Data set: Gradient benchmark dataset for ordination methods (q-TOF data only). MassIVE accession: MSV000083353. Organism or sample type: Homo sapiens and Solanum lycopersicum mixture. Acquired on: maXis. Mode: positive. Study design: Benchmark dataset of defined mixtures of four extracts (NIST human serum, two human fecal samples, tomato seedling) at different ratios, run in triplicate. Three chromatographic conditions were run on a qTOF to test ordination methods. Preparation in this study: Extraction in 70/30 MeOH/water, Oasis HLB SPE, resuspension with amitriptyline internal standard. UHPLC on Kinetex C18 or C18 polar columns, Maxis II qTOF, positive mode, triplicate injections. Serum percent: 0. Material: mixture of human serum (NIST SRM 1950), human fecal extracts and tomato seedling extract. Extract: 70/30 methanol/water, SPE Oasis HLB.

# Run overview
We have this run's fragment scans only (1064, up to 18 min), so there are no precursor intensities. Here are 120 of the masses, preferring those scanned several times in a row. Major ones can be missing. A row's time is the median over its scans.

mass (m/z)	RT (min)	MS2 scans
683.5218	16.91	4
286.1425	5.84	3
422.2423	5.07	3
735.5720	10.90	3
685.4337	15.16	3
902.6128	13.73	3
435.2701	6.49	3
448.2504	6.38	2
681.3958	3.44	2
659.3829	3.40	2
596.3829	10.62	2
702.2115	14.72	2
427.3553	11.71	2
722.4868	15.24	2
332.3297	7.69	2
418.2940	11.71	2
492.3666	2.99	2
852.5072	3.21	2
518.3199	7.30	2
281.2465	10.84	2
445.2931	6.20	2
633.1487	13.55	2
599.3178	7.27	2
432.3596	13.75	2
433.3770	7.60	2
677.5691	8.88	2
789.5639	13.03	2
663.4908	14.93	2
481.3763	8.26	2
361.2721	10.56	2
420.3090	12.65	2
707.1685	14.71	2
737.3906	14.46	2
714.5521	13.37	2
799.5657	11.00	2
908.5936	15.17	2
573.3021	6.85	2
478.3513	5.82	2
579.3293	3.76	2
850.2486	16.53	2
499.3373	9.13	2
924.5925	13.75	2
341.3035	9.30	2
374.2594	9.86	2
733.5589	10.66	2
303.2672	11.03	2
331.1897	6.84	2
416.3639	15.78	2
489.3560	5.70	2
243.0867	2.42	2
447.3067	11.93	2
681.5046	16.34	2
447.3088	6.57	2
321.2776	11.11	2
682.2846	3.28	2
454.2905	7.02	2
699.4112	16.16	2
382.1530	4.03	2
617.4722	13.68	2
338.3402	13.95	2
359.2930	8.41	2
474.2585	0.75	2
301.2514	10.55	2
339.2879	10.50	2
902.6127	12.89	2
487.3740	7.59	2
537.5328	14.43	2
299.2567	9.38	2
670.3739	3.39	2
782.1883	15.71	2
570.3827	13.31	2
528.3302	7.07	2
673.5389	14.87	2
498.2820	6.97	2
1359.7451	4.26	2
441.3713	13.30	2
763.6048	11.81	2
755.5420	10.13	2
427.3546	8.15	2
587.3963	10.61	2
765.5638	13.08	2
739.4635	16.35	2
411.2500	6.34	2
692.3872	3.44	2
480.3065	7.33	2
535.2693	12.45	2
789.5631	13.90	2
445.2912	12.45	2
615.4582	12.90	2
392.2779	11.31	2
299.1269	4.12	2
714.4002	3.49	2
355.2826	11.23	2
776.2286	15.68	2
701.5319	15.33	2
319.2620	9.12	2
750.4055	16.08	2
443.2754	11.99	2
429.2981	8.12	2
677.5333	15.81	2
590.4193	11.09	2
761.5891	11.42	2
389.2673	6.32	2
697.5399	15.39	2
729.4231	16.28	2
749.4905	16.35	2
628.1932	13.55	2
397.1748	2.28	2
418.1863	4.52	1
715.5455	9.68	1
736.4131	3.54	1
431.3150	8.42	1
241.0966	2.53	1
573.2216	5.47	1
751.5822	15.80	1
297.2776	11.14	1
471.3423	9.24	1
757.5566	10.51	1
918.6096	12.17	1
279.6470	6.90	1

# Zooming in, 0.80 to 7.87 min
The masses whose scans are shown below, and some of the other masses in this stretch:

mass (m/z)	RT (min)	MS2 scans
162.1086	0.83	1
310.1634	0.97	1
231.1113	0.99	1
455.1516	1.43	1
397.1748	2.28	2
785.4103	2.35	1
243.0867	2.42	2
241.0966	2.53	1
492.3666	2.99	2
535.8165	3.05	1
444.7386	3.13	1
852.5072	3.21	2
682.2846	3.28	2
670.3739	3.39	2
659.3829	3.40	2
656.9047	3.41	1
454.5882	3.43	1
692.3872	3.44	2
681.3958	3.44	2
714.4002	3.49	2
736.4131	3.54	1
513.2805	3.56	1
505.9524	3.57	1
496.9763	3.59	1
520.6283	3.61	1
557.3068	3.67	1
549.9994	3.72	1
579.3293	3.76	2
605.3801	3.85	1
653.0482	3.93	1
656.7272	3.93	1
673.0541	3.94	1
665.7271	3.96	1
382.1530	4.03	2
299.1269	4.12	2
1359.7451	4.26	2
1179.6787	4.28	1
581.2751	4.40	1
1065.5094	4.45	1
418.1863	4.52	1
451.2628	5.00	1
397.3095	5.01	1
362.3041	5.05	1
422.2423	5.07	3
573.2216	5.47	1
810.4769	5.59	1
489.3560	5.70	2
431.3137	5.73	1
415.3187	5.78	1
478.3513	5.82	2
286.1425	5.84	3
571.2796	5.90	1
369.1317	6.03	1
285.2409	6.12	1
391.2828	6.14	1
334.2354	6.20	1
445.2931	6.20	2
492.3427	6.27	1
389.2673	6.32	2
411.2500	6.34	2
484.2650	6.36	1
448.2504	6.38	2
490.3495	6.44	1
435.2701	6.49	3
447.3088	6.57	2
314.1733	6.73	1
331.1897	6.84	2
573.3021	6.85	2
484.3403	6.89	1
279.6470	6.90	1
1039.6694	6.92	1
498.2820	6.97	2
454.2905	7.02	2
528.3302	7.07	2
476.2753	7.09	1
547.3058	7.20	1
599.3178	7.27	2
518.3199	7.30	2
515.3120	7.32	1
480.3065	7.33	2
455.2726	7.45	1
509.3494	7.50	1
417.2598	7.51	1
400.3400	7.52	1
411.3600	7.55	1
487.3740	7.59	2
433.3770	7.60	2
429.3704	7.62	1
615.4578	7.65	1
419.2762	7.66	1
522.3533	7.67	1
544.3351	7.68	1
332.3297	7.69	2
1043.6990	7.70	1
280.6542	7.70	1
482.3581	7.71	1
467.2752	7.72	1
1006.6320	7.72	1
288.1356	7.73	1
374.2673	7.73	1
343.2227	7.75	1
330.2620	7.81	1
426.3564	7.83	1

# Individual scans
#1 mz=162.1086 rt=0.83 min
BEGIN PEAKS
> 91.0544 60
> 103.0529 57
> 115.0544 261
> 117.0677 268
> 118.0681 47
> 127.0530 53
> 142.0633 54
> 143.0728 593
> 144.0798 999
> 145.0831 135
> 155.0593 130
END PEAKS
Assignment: No confident match or formula.

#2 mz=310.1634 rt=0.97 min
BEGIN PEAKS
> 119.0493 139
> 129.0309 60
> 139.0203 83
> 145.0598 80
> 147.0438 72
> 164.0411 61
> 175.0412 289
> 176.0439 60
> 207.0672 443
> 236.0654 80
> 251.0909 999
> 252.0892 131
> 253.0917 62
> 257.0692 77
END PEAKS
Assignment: Tentative composition C16H24NO5+. This spectrum alone may not be enough to confirm it.
Peaks: 251.0909 C13H15O5+ (C3H9N lost) | 147.0438 C9H7O2+ | 119.0493 C8H7O+

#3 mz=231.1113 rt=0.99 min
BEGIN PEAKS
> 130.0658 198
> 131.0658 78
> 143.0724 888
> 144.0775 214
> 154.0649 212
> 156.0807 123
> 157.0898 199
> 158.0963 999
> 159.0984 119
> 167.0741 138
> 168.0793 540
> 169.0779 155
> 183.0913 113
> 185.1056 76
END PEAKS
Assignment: [M+H]+ of C13H14N2O2, probably Tetrahydroharman-3-carboxylic acid, CC1NC(C(=O)O)Cc2c1[nH]c1ccccc21.
Peaks: 185.1056 C12H13N2+ (CH2O2 lost) | 183.0913 C12H11N2+ (CH4O2 lost) | 168.0793 C12H10N+ (CH5NO2 lost) | 158.0963 C11H12N+ (C2H3NO2 lost) | 156.0807 C11H10N+ (C2H5NO2 lost) | 154.0649 C11H8N+ (C2H7NO2 lost) | 143.0724 C10H9N+•
Possible structures for C13H14N2O2 [M+H]+ (probability): Tetrahydroharman-3-carboxylic acid, CC1NC(C(=O)O)Cc2c1[nH]c1ccccc21: 0.72 | CC1c2c([nH]c3ccccc23)CNC1C(=O)O: 0.04 | not listed: 0.24

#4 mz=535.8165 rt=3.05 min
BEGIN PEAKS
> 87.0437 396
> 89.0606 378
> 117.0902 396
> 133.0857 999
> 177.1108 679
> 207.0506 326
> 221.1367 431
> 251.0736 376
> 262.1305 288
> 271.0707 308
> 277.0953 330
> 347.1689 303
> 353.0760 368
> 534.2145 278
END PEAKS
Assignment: Low-mass fragments fit 133.0857 C6H13O3+, 87.0437 C4H7O2+. Possible markers: 133.0857 (polyethylene glycol unit).

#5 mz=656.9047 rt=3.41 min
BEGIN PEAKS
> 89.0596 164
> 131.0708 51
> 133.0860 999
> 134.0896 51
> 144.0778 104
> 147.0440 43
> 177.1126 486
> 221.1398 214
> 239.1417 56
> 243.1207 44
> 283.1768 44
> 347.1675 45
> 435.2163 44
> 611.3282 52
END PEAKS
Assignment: Low-mass fragments fit 133.0860 C6H13O3+, 89.0596 C4H9O2+. Possible markers: 133.0860 (polyethylene glycol unit), 89.0596 (polyethylene glycol unit).

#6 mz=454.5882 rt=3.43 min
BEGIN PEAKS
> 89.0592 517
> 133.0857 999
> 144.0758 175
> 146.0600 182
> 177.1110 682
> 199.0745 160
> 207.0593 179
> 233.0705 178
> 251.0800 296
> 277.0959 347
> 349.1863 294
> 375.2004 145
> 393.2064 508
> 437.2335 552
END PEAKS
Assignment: Low-mass fragments fit 144.0758 C5H10N3O2+, 133.0857 C6H13O3+, 89.0592 C4H9O2+. Possible markers: 133.0857 (polyethylene glycol unit), 89.0592 (polyethylene glycol unit).

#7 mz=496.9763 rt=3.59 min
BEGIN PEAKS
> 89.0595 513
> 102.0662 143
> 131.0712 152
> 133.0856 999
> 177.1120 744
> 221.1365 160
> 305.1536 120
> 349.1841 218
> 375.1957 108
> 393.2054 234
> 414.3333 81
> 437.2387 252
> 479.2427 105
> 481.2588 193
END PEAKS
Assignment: Low-mass fragments fit 133.0856 C6H13O3+, 89.0595 C4H9O2+. Possible markers: 133.0856 (polyethylene glycol unit), 89.0595 (polyethylene glycol unit).

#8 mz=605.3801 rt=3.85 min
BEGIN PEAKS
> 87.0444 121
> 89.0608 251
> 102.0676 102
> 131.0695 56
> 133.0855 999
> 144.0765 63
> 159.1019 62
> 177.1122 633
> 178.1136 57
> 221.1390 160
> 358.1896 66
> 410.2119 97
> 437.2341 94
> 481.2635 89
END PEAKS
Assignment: Low-mass fragments fit 133.0855 C6H13O3+, 131.0695 C6H11O3+. Possible markers: 133.0855 (polyethylene glycol unit).

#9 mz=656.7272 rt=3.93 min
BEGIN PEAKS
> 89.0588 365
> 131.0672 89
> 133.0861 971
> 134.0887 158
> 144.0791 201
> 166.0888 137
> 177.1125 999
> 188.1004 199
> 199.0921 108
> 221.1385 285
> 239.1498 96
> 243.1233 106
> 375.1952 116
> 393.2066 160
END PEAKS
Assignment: Low-mass fragments fit 89.0588 C4H9O2+. Possible markers: 89.0588 (polyethylene glycol unit).

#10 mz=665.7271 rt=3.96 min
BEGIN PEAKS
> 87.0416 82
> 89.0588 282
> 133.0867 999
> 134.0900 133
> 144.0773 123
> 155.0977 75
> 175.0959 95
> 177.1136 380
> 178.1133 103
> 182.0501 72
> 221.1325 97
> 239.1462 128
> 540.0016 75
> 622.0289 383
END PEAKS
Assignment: Low-mass fragments fit 89.0588 C4H9O2+. Possible markers: 89.0588 (polyethylene glycol unit).

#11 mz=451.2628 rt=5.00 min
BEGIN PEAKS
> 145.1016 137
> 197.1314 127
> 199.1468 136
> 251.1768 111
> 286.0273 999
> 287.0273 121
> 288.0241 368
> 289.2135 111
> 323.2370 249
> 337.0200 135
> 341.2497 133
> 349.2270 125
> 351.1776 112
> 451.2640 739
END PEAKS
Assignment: Not annotated.

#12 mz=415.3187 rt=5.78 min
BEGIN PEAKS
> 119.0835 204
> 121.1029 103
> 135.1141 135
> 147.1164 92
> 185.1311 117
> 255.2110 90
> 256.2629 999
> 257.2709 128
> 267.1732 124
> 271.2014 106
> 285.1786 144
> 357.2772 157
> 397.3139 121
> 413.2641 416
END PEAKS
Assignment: Tentative composition C27H43O3+. Much of the strong signal is not assigned to this ion.

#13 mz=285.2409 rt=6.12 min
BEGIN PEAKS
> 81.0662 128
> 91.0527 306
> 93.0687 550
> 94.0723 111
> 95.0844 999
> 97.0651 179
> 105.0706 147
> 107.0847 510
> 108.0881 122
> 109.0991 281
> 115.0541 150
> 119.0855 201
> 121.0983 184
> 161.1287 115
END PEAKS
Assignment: Composition C17H33O3+; not identified further. A better scan would help confirm this.
Peaks: 119.0855 C9H11+ | 107.0847 C8H11+ | 97.0651 C6H9O+ | 95.0844 C7H11+ | 93.0687 C7H9+

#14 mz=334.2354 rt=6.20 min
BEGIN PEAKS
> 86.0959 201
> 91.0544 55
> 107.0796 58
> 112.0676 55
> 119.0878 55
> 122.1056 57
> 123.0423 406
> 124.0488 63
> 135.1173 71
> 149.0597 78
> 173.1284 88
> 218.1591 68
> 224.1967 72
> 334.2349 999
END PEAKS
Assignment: Composition C20H32NO3+; not identified further. A better scan would help confirm this.

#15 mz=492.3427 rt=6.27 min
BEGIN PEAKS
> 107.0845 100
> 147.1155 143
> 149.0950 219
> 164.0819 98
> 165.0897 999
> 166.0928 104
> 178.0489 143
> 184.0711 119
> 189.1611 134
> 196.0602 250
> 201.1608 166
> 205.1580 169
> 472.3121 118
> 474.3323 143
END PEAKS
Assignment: Neutral losses: H2O to 474.3323. Low-mass fragments fit 147.1155 C11H15+, 107.0845 C8H11+.

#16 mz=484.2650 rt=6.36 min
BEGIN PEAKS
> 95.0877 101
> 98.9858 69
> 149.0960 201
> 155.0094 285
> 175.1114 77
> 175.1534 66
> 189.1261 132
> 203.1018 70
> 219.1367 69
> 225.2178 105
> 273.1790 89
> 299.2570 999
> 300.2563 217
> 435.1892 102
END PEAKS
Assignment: Tentative composition C21H43NO9P+.
Peaks: 299.2570 C18H35O3+ | 219.1367 C14H19O2+ | 189.1261 C13H17O+ | 175.1114 C12H15O+ | 155.0094 C3H8O5P+ | 149.0960 C10H13O+

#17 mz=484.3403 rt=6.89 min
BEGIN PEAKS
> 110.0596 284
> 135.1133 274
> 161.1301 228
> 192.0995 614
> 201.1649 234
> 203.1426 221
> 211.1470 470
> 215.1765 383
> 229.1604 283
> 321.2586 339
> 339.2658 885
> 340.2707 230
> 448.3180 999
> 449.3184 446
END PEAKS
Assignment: Neutral losses: 2 H2O to 448.3180. Low-mass fragments fit 110.0596 C6H8NO+.

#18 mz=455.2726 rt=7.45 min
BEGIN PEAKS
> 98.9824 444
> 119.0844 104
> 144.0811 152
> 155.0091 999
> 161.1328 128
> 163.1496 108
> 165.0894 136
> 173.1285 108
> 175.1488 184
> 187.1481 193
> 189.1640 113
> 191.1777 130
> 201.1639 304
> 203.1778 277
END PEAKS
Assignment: Low-mass fragments fit 119.0844 C9H11+.

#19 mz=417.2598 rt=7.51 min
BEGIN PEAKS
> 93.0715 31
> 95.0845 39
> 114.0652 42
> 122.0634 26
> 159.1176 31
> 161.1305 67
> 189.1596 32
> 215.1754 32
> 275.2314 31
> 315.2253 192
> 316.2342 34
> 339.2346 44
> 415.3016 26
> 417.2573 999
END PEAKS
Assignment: Tentative composition C23H38NaO5+.

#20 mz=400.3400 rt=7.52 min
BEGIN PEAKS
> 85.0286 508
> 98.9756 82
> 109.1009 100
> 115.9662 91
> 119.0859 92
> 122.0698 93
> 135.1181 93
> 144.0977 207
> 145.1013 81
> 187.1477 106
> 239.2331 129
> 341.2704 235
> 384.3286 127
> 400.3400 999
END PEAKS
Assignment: Composition C23H46NO4+; not identified further.

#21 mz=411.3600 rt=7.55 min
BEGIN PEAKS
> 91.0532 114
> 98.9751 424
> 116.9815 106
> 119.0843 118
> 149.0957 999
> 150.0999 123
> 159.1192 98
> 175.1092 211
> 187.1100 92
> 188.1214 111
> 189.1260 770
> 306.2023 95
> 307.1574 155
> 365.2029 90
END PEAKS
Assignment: Tentative composition C29H47O+.
Peaks: 189.1260 C13H17O+ | 187.1100 C13H15O+ | 149.0957 C10H13O+ | 119.0843 C9H11+ | 91.0532 C7H7+
Possible structures for C29H46O [M+H]+ (probability): Stigmasta-4,6-dien-3-one, CCC(CCC(C)C1CCC2C3C=CC4=CC(=O)CCC4(C)C3CCC12C)C(C)C: 0.15 | Stigmasta-3,5-dien-7-one, CCC(CCC(C)C1CCC2C3C(=O)C=C4C=CCCC4(C)C3CCC12C)C(C)C: 0.06 | CC(C)=CCCC(C)CCCC(C)=CCCC1(C)CCc2cc(C)c(C)c(C)c2O1: 0.04 | not listed: 0.75

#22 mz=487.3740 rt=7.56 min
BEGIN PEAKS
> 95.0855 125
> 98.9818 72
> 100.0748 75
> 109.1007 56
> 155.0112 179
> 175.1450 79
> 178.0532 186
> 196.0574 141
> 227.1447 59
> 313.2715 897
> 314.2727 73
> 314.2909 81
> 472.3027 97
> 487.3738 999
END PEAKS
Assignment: C29H52NaO4+; most likely C29H52O4 as [M+Na]+. No structure assigned. Another ion of the same compound would help confirm this.
Peaks: 487.3738 C29H52NaO4+ (precursor) | 313.2715 C19H37O3+ | 109.1007 C8H13+ | 95.0855 C7H11+

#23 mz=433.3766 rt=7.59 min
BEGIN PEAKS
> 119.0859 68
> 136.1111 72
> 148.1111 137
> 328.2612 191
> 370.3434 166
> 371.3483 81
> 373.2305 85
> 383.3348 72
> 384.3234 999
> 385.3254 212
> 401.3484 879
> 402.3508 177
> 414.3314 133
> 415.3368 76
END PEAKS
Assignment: Tentative composition C27H49N2O2+.

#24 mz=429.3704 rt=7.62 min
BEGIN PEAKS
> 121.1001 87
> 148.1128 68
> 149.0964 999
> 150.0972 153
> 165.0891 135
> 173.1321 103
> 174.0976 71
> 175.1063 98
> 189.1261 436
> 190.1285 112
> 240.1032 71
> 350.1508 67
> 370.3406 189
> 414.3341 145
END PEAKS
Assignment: Tentative composition C29H49O2+.
Peaks: 189.1261 C13H17O+ | 173.1321 C13H17+ | 149.0964 C10H13O+ | 121.1001 C9H13+

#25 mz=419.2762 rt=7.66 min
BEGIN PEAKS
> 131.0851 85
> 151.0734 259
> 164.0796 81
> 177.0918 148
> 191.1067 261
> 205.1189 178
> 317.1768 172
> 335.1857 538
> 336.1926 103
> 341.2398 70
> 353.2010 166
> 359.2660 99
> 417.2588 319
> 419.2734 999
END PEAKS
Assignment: Tentative composition C23H40NaO5+. A better scan would help confirm this.

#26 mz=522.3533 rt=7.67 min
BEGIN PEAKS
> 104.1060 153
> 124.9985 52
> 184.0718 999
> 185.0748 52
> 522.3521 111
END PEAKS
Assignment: Lipid: LPC 18:1 (C26H52NO7P, [M+H]+).
Peaks: 522.3521 C26H53NO7P+ (precursor) | 184.0718 C5H15NO4P+ | 124.9985 C2H6O4P+ | 104.1060 C5H14NO+

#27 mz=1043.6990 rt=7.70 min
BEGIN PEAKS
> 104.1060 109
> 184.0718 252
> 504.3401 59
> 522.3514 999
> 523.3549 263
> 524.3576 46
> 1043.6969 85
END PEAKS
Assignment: Appears at about the same time as scan 26, and the two masses fit one molecule, C26H52NO7P, as [M+H]+ there and [2M+H]+ here. So this ion is probably C52H105N2O14P2+.

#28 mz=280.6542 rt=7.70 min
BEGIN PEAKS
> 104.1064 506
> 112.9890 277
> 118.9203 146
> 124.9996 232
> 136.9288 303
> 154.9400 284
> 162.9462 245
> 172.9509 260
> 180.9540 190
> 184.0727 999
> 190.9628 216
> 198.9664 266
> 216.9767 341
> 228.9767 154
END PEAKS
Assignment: Reads as inorganic or metal-containing ion. A better scan would help confirm this.

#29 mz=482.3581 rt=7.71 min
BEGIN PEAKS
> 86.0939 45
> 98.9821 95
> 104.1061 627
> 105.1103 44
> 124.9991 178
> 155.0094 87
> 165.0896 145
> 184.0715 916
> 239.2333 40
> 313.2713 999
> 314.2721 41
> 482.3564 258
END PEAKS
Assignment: Tentatively the lipid PC O-16:0 (C24H52NO6P, [M+H]+).
Peaks: 482.3564 C24H53NO6P+ (precursor) | 313.2713 C19H37O3+ | 184.0715 C5H15NO4P+ | 165.0896 C10H13O2+ | 155.0094 C3H8O5P+ | 124.9991 C2H6O4P+ | 104.1061 C5H14NO+

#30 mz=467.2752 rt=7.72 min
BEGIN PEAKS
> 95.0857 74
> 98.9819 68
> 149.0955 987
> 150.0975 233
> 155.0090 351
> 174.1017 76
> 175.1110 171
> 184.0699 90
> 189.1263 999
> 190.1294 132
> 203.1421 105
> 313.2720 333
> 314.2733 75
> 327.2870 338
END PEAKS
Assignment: Tentatively the lipid LPG 16:0 (C22H45O9P, [M+H-H2O]+). Another ion of the same compound would help confirm this.
Peaks: 327.2870 C20H39O3+ | 313.2720 C19H37O3+ | 203.1421 C14H19O+ | 189.1263 C13H17O+ | 175.1110 C12H15O+ | 155.0090 C3H8O5P+ | 149.0955 C10H13O+ | 95.0857 C7H11+

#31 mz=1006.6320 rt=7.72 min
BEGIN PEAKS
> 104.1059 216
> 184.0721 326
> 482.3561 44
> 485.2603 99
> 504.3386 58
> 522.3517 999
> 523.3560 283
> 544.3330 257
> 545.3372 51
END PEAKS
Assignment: Tentative composition C48H98NO16P2+. Another ion of the same compound would help confirm this. Much of the strong signal is not assigned to this ion.

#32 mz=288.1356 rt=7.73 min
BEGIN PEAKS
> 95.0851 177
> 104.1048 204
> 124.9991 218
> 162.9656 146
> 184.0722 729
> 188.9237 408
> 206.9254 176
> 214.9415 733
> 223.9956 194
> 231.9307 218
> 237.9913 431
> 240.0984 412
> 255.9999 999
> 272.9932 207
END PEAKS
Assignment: Low-mass fragments fit 95.0851 C7H11+.

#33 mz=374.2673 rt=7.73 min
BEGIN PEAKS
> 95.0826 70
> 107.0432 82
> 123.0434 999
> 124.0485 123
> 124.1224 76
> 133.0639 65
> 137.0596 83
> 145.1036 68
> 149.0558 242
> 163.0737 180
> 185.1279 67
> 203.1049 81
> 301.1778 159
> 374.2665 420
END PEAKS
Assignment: Tentative composition C23H36NO3+. A better scan would help confirm this.
Peaks: 374.2665 C23H36NO3+ (precursor) | 301.1778 C19H25O3+ (C4H11N lost) | 203.1049 C13H15O2+ | 163.0737 C10H11O2+ | 137.0596 C8H9O2+ | 133.0639 C9H9O+ | 123.0434 C7H7O2+

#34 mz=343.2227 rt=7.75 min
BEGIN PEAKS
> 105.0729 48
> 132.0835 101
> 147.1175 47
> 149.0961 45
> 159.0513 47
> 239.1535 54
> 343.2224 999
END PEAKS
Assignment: Composition C20H32NaO3+; not identified further. Another ion of the same compound would help confirm this.

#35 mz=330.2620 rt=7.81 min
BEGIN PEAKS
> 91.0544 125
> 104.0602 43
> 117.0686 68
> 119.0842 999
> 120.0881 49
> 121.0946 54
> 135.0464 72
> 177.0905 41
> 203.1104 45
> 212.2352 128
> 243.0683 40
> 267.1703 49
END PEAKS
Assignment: Low-mass fragments fit 117.0686 C9H9+, 91.0544 C7H7+.

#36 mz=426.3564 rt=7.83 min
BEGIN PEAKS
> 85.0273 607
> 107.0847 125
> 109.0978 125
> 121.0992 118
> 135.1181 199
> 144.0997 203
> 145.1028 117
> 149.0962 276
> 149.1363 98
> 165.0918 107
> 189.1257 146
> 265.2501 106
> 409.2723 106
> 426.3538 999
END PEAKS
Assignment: Tentative composition C25H48NO4+.

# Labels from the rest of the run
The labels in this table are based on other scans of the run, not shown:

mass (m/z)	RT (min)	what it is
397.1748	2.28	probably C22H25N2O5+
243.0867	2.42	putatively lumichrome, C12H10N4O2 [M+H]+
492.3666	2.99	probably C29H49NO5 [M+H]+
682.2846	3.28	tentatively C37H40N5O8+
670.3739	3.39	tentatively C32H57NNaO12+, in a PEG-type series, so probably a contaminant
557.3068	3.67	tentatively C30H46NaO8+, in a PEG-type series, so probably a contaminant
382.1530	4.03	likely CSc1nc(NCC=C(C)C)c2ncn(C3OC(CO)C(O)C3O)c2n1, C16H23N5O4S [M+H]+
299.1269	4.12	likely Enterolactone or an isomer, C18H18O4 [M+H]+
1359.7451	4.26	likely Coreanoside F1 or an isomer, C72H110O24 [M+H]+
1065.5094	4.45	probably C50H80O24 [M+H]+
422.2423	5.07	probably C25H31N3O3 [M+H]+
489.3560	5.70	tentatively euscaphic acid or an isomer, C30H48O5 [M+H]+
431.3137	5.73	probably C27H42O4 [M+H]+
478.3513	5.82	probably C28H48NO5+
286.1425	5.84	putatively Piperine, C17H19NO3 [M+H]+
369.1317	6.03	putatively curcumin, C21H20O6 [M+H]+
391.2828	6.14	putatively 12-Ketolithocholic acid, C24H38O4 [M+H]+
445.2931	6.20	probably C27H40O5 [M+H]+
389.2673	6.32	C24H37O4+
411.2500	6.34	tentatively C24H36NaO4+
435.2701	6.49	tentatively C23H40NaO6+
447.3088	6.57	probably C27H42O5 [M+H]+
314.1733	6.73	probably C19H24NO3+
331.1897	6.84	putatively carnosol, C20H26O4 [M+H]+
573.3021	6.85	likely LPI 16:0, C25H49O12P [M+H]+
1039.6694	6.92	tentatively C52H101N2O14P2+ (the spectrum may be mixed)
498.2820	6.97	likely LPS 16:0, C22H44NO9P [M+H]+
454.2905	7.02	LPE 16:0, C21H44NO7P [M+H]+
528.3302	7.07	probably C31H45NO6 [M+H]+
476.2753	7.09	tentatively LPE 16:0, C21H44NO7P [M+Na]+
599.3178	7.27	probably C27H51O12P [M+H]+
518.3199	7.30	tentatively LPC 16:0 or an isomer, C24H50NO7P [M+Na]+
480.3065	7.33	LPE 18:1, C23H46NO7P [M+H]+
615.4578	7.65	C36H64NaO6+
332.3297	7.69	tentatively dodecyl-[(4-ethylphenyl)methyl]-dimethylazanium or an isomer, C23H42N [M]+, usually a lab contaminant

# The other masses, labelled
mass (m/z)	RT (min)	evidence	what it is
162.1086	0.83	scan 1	unknown
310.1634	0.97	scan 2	tentatively C16H24NO5+
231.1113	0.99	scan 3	likely Tetrahydroharman-3-carboxylic acid, C13H14N2O2 [M+H]+
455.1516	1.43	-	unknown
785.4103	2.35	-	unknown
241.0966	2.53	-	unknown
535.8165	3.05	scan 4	unknown
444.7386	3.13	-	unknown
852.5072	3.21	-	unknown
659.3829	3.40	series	likely an ethoxylated polymer, in a series with steps of C2H4O
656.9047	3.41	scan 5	unknown
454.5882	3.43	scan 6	unknown
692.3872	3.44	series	likely an ethoxylated polymer, in a series with steps of C2H4O
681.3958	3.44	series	likely an ethoxylated polymer, in a series with steps of C2H4O
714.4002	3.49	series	likely an ethoxylated polymer, in a series with steps of C2H4O
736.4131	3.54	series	likely an ethoxylated polymer, in a series with steps of C2H4O
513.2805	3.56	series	likely an ethoxylated polymer, in a series with steps of C2H4O
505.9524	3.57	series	likely an ethoxylated polymer, in a series with steps of C2H4O
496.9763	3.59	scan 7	unknown
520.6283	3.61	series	likely an ethoxylated polymer, in a series with steps of C2H4O
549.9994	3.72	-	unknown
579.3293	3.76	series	likely an ethoxylated polymer, in a series with steps of C2H4O
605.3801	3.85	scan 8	unknown
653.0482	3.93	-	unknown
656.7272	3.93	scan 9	unknown
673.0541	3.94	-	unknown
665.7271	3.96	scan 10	unknown
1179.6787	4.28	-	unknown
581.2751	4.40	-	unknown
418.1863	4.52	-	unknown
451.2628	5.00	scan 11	unknown
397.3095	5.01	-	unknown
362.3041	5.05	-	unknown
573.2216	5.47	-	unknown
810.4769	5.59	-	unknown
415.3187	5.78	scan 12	tentatively C27H43O3+ (the spectrum may be mixed)
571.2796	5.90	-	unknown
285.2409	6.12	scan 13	probably C17H33O3+
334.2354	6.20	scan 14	probably C20H32NO3+
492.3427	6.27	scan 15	unknown
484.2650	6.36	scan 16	tentatively C21H43NO9P+
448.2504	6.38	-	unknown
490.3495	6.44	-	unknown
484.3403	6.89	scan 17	unknown
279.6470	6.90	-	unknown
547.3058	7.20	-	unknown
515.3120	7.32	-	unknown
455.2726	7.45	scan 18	unknown
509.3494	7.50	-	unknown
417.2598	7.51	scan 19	tentatively C23H38NaO5+
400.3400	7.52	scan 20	probably C23H46NO4+
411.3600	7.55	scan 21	tentatively C29H47O+
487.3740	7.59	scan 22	probably C29H52O4 [M+Na]+
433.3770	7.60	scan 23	tentatively C27H49N2O2+
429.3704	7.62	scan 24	tentatively C29H49O2+
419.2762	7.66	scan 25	tentatively C23H40NaO5+
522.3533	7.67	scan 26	LPC 18:1, C26H52NO7P [M+H]+
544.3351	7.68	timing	probably [M+Na]+ of the molecule that gives 522.3533 (LPC 18:1)
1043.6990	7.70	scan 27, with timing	probably [2M+H]+ of the molecule that gives 522.3533 (LPC 18:1)
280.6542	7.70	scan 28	probably an inorganic or metal-containing ion
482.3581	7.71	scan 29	tentatively PC O-16:0, C24H52NO6P [M+H]+
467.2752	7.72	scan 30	tentatively LPG 16:0, C22H45O9P [M+H-H2O]+
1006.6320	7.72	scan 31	tentatively C48H98NO16P2+ (the spectrum may be mixed)
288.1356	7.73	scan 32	unknown
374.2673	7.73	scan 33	tentatively C23H36NO3+
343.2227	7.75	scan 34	probably C20H32NaO3+
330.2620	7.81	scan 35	unknown
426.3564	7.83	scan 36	tentatively C25H48NO4+

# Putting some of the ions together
- At 7.67 min, 3 masses probably come from one molecule, LPC 18:1 (C26H52NO7P): 522.3533 [M+H]+, 544.3351 [M+Na]+ and 1043.6990 [2M+H]+.